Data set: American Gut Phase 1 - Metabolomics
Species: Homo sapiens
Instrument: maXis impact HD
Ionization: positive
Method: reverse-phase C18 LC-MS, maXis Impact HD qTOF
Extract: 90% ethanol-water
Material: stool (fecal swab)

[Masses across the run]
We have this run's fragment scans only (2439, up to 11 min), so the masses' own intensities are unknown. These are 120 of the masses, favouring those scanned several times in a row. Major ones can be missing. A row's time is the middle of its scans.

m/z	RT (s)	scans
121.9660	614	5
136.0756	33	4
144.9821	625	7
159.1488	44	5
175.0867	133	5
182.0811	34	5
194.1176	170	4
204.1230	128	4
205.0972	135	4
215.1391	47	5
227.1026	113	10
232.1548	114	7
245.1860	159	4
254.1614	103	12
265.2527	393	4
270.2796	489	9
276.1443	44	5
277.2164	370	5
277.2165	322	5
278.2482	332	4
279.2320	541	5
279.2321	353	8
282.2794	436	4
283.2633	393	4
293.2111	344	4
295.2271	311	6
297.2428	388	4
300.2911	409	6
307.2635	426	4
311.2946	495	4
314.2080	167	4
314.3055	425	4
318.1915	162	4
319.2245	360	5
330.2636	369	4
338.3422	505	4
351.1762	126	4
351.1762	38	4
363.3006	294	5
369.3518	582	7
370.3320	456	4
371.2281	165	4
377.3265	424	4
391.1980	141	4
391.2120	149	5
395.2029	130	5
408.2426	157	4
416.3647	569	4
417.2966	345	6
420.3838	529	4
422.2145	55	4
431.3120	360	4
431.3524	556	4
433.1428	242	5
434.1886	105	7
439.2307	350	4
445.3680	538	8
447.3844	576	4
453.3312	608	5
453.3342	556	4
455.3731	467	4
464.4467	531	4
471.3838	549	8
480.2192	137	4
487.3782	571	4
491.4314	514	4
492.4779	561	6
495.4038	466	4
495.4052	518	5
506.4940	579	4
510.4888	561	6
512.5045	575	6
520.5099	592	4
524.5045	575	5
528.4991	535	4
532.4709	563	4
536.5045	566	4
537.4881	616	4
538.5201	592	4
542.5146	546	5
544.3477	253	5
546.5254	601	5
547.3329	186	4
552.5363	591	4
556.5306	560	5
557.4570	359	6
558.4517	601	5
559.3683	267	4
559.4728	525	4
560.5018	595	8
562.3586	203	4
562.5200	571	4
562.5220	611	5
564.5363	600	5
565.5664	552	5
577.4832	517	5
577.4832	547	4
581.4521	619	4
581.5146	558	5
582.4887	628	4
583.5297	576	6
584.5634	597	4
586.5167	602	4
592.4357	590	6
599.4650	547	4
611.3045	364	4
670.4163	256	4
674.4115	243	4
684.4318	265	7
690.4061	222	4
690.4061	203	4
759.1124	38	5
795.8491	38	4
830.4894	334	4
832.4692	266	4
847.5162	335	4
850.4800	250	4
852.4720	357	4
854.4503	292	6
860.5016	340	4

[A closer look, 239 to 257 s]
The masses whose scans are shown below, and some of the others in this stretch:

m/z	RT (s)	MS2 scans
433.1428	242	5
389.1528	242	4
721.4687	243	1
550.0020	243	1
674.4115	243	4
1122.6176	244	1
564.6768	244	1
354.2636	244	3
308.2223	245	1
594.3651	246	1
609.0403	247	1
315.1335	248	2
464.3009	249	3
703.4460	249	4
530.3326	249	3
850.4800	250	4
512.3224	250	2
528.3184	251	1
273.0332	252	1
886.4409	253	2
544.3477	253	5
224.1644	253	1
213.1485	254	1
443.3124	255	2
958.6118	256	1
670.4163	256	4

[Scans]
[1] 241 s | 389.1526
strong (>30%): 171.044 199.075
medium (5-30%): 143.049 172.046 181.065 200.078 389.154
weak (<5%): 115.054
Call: Likely formula C20H24N2O4S ([M+H]+, ion C20H25N2O4S+).
Structure candidates for C20H24N2O4S [M+H]+, most likely first: 48% CCOc1ccc2ccccc2c1C(=O)N1CCN(S(=O)(=O)C2CC2)CC1; 18% CCOc1ccc2ccccc2c1C(=O)NCC1NC(C(=O)O)C(C)(C)S1; 7% C=CS(=O)(=O)NCC1CCN(C(=O)c2c(OCC)ccc3ccccc23)C1; 27% not listed
Annotated peaks: 143.049 = C10H7O+; 171.044 = C11H7O2+; 181.065 = C13H9O+; 199.075 = C13H11O2+; 389.154 = C20H25N2O4S+ (precursor)

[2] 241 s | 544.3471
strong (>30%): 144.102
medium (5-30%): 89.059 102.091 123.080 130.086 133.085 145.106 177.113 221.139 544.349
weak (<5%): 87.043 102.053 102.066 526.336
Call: Likely formula C28H49NO9 ([M+H]+, ion C28H50NO9+).
Structure candidates for C28H49NO9 [M+H]+, most likely first: 11% CCC(O)C(C)(O)C1OC(=O)C(C)C(O)C(C)C(OC2OC(C)CC(NC)C2O)C2(C)CC(C)=C(O2)C1C; 7% CCC1OC(=O)C(C)C(O)C(C)C(OC2OC(C)CC(NC)C2O)C2(C)CC(C)C3(O2)OC1(C)C(O)C3C (in silico); 4% CCC1OC(=O)C(C)C(O)C(C)C(OC2OC(C)CC(NC)C2O)C2(C)CC(C)=C(O2)C(C)C(O)C1(C)O (in silico); 78% not listed
Annotated peaks: 87.043 = C4H7O2+; 89.059 = C4H9O2+; 102.091 = C5H12NO+; 123.080 = C8H11O+; 130.086 = C6H12NO2+; 133.085 = C6H13O3+; 144.102 = C7H14NO2+; 177.113 = C8H17O4+; 526.336 = C28H48NO8+ loss of H2O; 544.349 = C28H50NO9+ (precursor)

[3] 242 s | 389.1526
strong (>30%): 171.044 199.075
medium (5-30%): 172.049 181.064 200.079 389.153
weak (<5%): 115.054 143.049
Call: Likely formula C20H24N2O4S ([M+H]+, ion C20H25N2O4S+).
Structure candidates for C20H24N2O4S [M+H]+, most likely first: 48% CCOc1ccc2ccccc2c1C(=O)N1CCN(S(=O)(=O)C2CC2)CC1; 18% CCOc1ccc2ccccc2c1C(=O)NCC1NC(C(=O)O)C(C)(C)S1; 7% C=CS(=O)(=O)NCC1CCN(C(=O)c2c(OCC)ccc3ccccc23)C1; 27% not listed
Annotated peaks: 171.044 = C11H7O2+; 389.153 = C20H25N2O4S+ (precursor)

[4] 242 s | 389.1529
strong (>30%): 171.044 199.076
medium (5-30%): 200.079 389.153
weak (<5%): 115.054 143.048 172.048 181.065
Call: Likely formula C20H24N2O4S ([M+H]+, ion C20H25N2O4S+).
Structure candidates for C20H24N2O4S [M+H]+, most likely first: 48% CCOc1ccc2ccccc2c1C(=O)N1CCN(S(=O)(=O)C2CC2)CC1; 18% CCOc1ccc2ccccc2c1C(=O)NCC1NC(C(=O)O)C(C)(C)S1; 7% C=CS(=O)(=O)NCC1CCN(C(=O)c2c(OCC)ccc3ccccc23)C1; 27% not listed
Annotated peaks: 171.044 = C11H7O2+; 199.076 = C13H11O2+; 389.153 = C20H25N2O4S+ (precursor)

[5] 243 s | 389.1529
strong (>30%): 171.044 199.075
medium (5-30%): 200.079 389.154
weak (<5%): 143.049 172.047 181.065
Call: Likely formula C20H24N2O4S ([M+H]+, ion C20H25N2O4S+).
Structure candidates for C20H24N2O4S [M+H]+, most likely first: 48% CCOc1ccc2ccccc2c1C(=O)N1CCN(S(=O)(=O)C2CC2)CC1; 18% CCOc1ccc2ccccc2c1C(=O)NCC1NC(C(=O)O)C(C)(C)S1; 7% C=CS(=O)(=O)NCC1CCN(C(=O)c2c(OCC)ccc3ccccc23)C1; 27% not listed
Annotated peaks: 171.044 = C11H7O2+; 181.065 = C13H9O+; 389.154 = C20H25N2O4S+ (precursor)

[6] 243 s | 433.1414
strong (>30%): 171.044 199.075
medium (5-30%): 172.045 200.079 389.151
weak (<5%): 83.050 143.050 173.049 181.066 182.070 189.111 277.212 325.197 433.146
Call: Tentatively CCOc1ccc2ccccc2c1C(=O)NC(C(=O)O)C1NC(C(=O)O)C(C)(C)S1 (C21H24N2O6S, [M+H]+).
Structure candidates for C21H24N2O6S [M+H]+, most likely first: 68% CCOc1ccc2ccccc2c1C(=O)NC(C(=O)O)C1NC(C(=O)O)C(C)(C)S1; 32% not listed
Annotated peaks: 171.044 = C11H7O2+; 389.151 = C20H25N2O4S+ loss of CO2; 433.146 = C21H25N2O6S+ (precursor)

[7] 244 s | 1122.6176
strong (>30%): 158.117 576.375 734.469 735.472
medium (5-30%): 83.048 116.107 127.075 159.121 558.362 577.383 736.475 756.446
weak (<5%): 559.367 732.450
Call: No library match. Formula: undetermined. Small ions: 158.117 C8H16NO2+, 127.075 C7H11O2+, 116.107 C6H14NO+.

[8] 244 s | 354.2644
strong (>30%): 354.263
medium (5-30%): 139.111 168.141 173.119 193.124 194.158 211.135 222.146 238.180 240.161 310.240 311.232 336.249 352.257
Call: Ion formula probably C20H36NO4+.

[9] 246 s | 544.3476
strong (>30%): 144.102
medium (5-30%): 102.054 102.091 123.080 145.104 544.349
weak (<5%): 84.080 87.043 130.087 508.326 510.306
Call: Likely formula C28H49NO9 ([M+H]+, ion C28H50NO9+).
Structure candidates for C28H49NO9 [M+H]+, most likely first: 11% CCC(O)C(C)(O)C1OC(=O)C(C)C(O)C(C)C(OC2OC(C)CC(NC)C2O)C2(C)CC(C)=C(O2)C1C; 7% CCC1OC(=O)C(C)C(O)C(C)C(OC2OC(C)CC(NC)C2O)C2(C)CC(C)C3(O2)OC1(C)C(O)C3C (in silico); 4% CCC1OC(=O)C(C)C(O)C(C)C(OC2OC(C)CC(NC)C2O)C2(C)CC(C)=C(O2)C(C)C(O)C1(C)O (in silico); 78% not listed
Annotated peaks: 84.080 = C5H10N+; 87.043 = C4H7O2+; 102.054 = C4H8NO2+; 102.091 = C5H12NO+; 123.080 = C8H11O+; 144.102 = C7H14NO2+; 544.349 = C28H50NO9+ (precursor)

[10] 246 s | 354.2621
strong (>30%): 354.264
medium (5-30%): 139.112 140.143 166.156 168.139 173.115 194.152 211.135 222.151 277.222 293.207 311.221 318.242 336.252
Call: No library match. Formula: undetermined. Precursor loses H2O to 336.252. Small ions: 140.143 C9H18N+.

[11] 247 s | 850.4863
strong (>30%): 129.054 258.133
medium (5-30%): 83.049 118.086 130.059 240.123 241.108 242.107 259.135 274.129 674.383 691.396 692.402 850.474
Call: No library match. Formula: undetermined. Small ions: 129.054 C6H9O3+, 118.086 C5H12NO2+, 83.049 C5H7O+.

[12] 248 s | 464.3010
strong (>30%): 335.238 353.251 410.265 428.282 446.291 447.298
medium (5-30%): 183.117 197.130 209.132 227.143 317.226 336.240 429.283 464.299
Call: Likely formula C26H41NO6 ([M+H]+, ion C26H42NO6+).
Structure candidates for C26H41NO6 [M+H]+, most likely first: 44% 7-oxo-glycodeoxycholate, CC(CCC(=O)NCC(=O)O)C1CCC2C3C(=O)CC4CC(O)CCC4(C)C3CC(O)C12C; 56% not listed
Annotated peaks: 183.117 = C14H15+; 209.132 = C16H17+; 227.143 = C16H19O+; 317.226 = C24H29+; 410.265 = C23H38O6+•; 446.291 = C26H40NO5+ loss of H2O; 447.298 = C26H41NO5+•; 464.299 = C26H42NO6+ (precursor)

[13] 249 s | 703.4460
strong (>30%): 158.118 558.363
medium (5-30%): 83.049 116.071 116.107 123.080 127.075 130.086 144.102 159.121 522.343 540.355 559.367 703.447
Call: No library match. Formula: undetermined. Small ions: 158.118 C8H16NO2+, 144.102 C7H14NO2+, 127.075 C7H11O2+, 123.080 C8H11O+, 116.107 C6H14NO+, 116.071 C5H10NO2+, 83.049 C5H7O+.

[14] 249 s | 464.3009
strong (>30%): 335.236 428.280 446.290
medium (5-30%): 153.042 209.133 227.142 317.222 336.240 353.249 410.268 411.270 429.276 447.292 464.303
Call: Likely formula C26H41NO6 ([M+H]+, ion C26H42NO6+). Likely class: Steroids and steroid derivatives.
Structure candidates for C26H41NO6 [M+H]+, most likely first: 44% 7-oxo-glycodeoxycholate, CC(CCC(=O)NCC(=O)O)C1CCC2C3C(=O)CC4CC(O)CCC4(C)C3CC(O)C12C; 56% not listed
Annotated peaks: 209.133 = C16H17+; 227.142 = C16H19O+; 335.236 = C24H31O+; 410.268 = C26H36NO3+ loss of 3 H2O; 428.280 = C26H38NO4+ loss of 2 H2O; 446.290 = C26H40NO5+ loss of H2O; 464.303 = C26H42NO6+ (precursor)

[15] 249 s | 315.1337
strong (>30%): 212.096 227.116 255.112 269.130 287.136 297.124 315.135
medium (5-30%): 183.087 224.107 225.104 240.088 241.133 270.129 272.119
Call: Ion formula C17H19N2O4+; adduct and structure open. This scan alone may not settle the call.

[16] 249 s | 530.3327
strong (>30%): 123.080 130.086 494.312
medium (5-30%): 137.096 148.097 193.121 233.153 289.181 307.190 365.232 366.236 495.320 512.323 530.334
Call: Likely formula C27H47NO9 ([M+H]+, ion C27H48NO9+).
Annotated peaks: 123.080 = C8H11O+; 130.086 = C6H12NO2+; 137.096 = C9H13O+; 148.097 = C6H14NO3+; 233.153 = C15H21O2+; 289.181 = C21H23N+•; 307.190 = C18H27O4+; 365.232 = C21H33O5+; 494.312 = C27H44NO7+ loss of 2 H2O; 530.334 = C27H48NO9+ (precursor)

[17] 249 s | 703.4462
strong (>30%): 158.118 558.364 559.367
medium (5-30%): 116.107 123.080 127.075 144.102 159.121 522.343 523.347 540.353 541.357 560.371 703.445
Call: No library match. Formula: undetermined. Small ions: 158.118 C8H16NO2+, 144.102 C7H14NO2+, 127.075 C7H11O2+, 123.080 C8H11O+, 116.107 C6H14NO+.

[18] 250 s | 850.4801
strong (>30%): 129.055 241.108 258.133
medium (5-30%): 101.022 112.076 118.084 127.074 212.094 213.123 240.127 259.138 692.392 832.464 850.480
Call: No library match. Formula: undetermined. Small ions: 129.055 C6H9O3+, 112.076 C6H10NO+.

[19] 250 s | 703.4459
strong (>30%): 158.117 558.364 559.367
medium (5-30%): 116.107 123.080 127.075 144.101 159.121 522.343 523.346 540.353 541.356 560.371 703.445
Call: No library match. Formula candidates: C39H64N2O7P+ 0.10. Small ions: 158.117 C8H16NO2+, 144.101 C7H14NO2+, 127.075 C7H11O2+, 123.080 C8H11O+, 116.107 C6H14NO+.

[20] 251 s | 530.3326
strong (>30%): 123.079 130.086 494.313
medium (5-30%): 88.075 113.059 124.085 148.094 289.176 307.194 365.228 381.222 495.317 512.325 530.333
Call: Ion formula probably C27H48NO9+. This scan alone may not settle the call.
Annotated peaks: 88.075 = C4H10NO+; 113.059 = C6H9O2+; 123.079 = C8H11O+; 130.086 = C6H12NO2+; 530.333 = C27H48NO9+ (precursor)

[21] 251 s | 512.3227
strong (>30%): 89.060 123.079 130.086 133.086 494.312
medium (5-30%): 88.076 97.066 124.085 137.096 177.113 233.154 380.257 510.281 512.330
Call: Appears at about the same time as scan 16, and together they fit one molecule, C27H47NO9, as [M+H]+ there and [M+H-H2O]+ here. That would make the ion C27H46NO8+.
Annotated peaks: 88.076 = C4H10NO+; 97.066 = C6H9O+; 130.086 = C6H12NO2+; 137.096 = C9H13O+; 233.154 = C15H21O2+; 380.257 = C25H34NO2+; 494.312 = C27H44NO7+ loss of H2O

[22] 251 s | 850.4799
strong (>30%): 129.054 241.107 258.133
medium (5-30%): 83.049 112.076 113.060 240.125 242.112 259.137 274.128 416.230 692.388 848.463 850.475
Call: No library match. Formula: undetermined. Small ions: 129.054 C6H9O3+, 113.060 C6H9O2+, 112.076 C6H10NO+, 83.049 C5H7O+.

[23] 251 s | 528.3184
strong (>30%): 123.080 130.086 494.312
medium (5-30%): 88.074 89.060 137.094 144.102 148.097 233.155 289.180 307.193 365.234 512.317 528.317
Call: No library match. Formula: undetermined. Small ions: 148.097 C6H14NO3+, 144.102 C7H14NO2+, 130.086 C6H12NO2+, 123.080 C8H11O+, 89.060 C4H9O2+.

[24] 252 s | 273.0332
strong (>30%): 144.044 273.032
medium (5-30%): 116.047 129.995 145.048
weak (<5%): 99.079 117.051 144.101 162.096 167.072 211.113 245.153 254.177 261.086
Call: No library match. Formula candidates: C13H9N2O3S+ 0.23.

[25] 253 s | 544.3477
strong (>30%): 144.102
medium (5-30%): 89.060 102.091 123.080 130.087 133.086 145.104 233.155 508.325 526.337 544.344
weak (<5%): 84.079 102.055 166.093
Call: Likely formula C28H49NO9 ([M+H]+, ion C28H50NO9+).
Structure candidates for C28H49NO9 [M+H]+, most likely first: 11% CCC(O)C(C)(O)C1OC(=O)C(C)C(O)C(C)C(OC2OC(C)CC(NC)C2O)C2(C)CC(C)=C(O2)C1C; 7% CCC1OC(=O)C(C)C(O)C(C)C(OC2OC(C)CC(NC)C2O)C2(C)CC(C)C3(O2)OC1(C)C(O)C3C (in silico); 4% CCC1OC(=O)C(C)C(O)C(C)C(OC2OC(C)CC(NC)C2O)C2(C)CC(C)=C(O2)C(C)C(O)C1(C)O (in silico); 78% not listed
Annotated peaks: 89.060 = C4H9O2+; 102.055 = C4H8NO2+; 102.091 = C5H12NO+; 123.080 = C8H11O+; 130.087 = C6H12NO2+; 133.086 = C6H13O3+; 144.102 = C7H14NO2+; 508.325 = C28H46NO7+ loss of 2 H2O; 526.337 = C28H48NO8+ loss of H2O; 544.344 = C28H50NO9+ (precursor)

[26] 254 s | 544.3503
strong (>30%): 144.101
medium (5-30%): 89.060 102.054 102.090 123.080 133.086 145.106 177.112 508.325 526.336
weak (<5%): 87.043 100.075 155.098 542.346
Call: Likely formula C28H49NO9 ([M+H]+, ion C28H50NO9+).
Structure candidates for C28H49NO9 [M+H]+, most likely first: 11% CCC(O)C(C)(O)C1OC(=O)C(C)C(O)C(C)C(OC2OC(C)CC(NC)C2O)C2(C)CC(C)=C(O2)C1C; 7% CCC1OC(=O)C(C)C(O)C(C)C(OC2OC(C)CC(NC)C2O)C2(C)CC(C)C3(O2)OC1(C)C(O)C3C (in silico); 4% CCC1OC(=O)C(C)C(O)C(C)C(OC2OC(C)CC(NC)C2O)C2(C)CC(C)=C(O2)C(C)C(O)C1(C)O (in silico); 78% not listed
Annotated peaks: 89.060 = C4H9O2+; 102.054 = C4H8NO2+; 123.080 = C8H11O+; 133.086 = C6H13O3+; 144.101 = C7H14NO2+; 177.112 = C8H17O4+; 508.325 = C28H46NO7+ loss of 2 H2O; 526.336 = C28H48NO8+ loss of H2O

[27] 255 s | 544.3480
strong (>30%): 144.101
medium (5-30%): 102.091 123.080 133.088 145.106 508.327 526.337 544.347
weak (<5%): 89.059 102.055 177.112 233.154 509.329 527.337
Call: Likely formula C28H49NO9 ([M+H]+, ion C28H50NO9+). Likely class: Organooxygen compounds.
Structure candidates for C28H49NO9 [M+H]+, most likely first: 11% CCC(O)C(C)(O)C1OC(=O)C(C)C(O)C(C)C(OC2OC(C)CC(NC)C2O)C2(C)CC(C)=C(O2)C1C; 7% CCC1OC(=O)C(C)C(O)C(C)C(OC2OC(C)CC(NC)C2O)C2(C)CC(C)C3(O2)OC1(C)C(O)C3C (in silico); 4% CCC1OC(=O)C(C)C(O)C(C)C(OC2OC(C)CC(NC)C2O)C2(C)CC(C)=C(O2)C(C)C(O)C1(C)O (in silico); 78% not listed
Annotated peaks: 102.055 = C4H8NO2+; 102.091 = C5H12NO+; 123.080 = C8H11O+; 144.101 = C7H14NO2+; 233.154 = C15H21O2+; 508.327 = C28H46NO7+ loss of 2 H2O; 526.337 = C28H48NO8+ loss of H2O

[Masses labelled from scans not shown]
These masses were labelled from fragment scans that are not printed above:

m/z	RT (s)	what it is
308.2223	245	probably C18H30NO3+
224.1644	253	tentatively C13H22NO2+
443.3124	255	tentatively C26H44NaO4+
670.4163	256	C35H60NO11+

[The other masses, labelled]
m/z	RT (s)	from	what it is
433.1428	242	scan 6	tentatively CCOc1ccc2ccccc2c1C(=O)NC(C(=O)O)C1NC(C(=O)O)C(C)(C)S1, C21H24N2O6S [M+H]+
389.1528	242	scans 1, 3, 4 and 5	probably C20H24N2O4S [M+H]+
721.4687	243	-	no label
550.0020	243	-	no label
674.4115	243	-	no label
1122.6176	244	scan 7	no label
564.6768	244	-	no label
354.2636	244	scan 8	tentatively C20H36NO4+
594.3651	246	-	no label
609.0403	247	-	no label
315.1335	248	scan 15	probably C17H19N2O4+
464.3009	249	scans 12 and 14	probably C26H41NO6 [M+H]+
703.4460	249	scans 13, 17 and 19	no label
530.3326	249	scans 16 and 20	probably C27H47NO9 [M+H]+
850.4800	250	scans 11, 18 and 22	no label
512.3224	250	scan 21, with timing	probably [M+H-H2O]+ of the molecule that gives 530.3326 (C27H47NO9)
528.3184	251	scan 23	no label
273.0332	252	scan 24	no label
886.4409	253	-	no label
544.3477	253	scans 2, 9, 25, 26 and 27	probably C28H49NO9 [M+H]+
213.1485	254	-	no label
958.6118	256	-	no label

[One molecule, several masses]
- At 249 s, 2 masses probably come from one molecule, C27H47NO9: 530.3326 [M+H]+ and 512.3224 [M+H-H2O]+.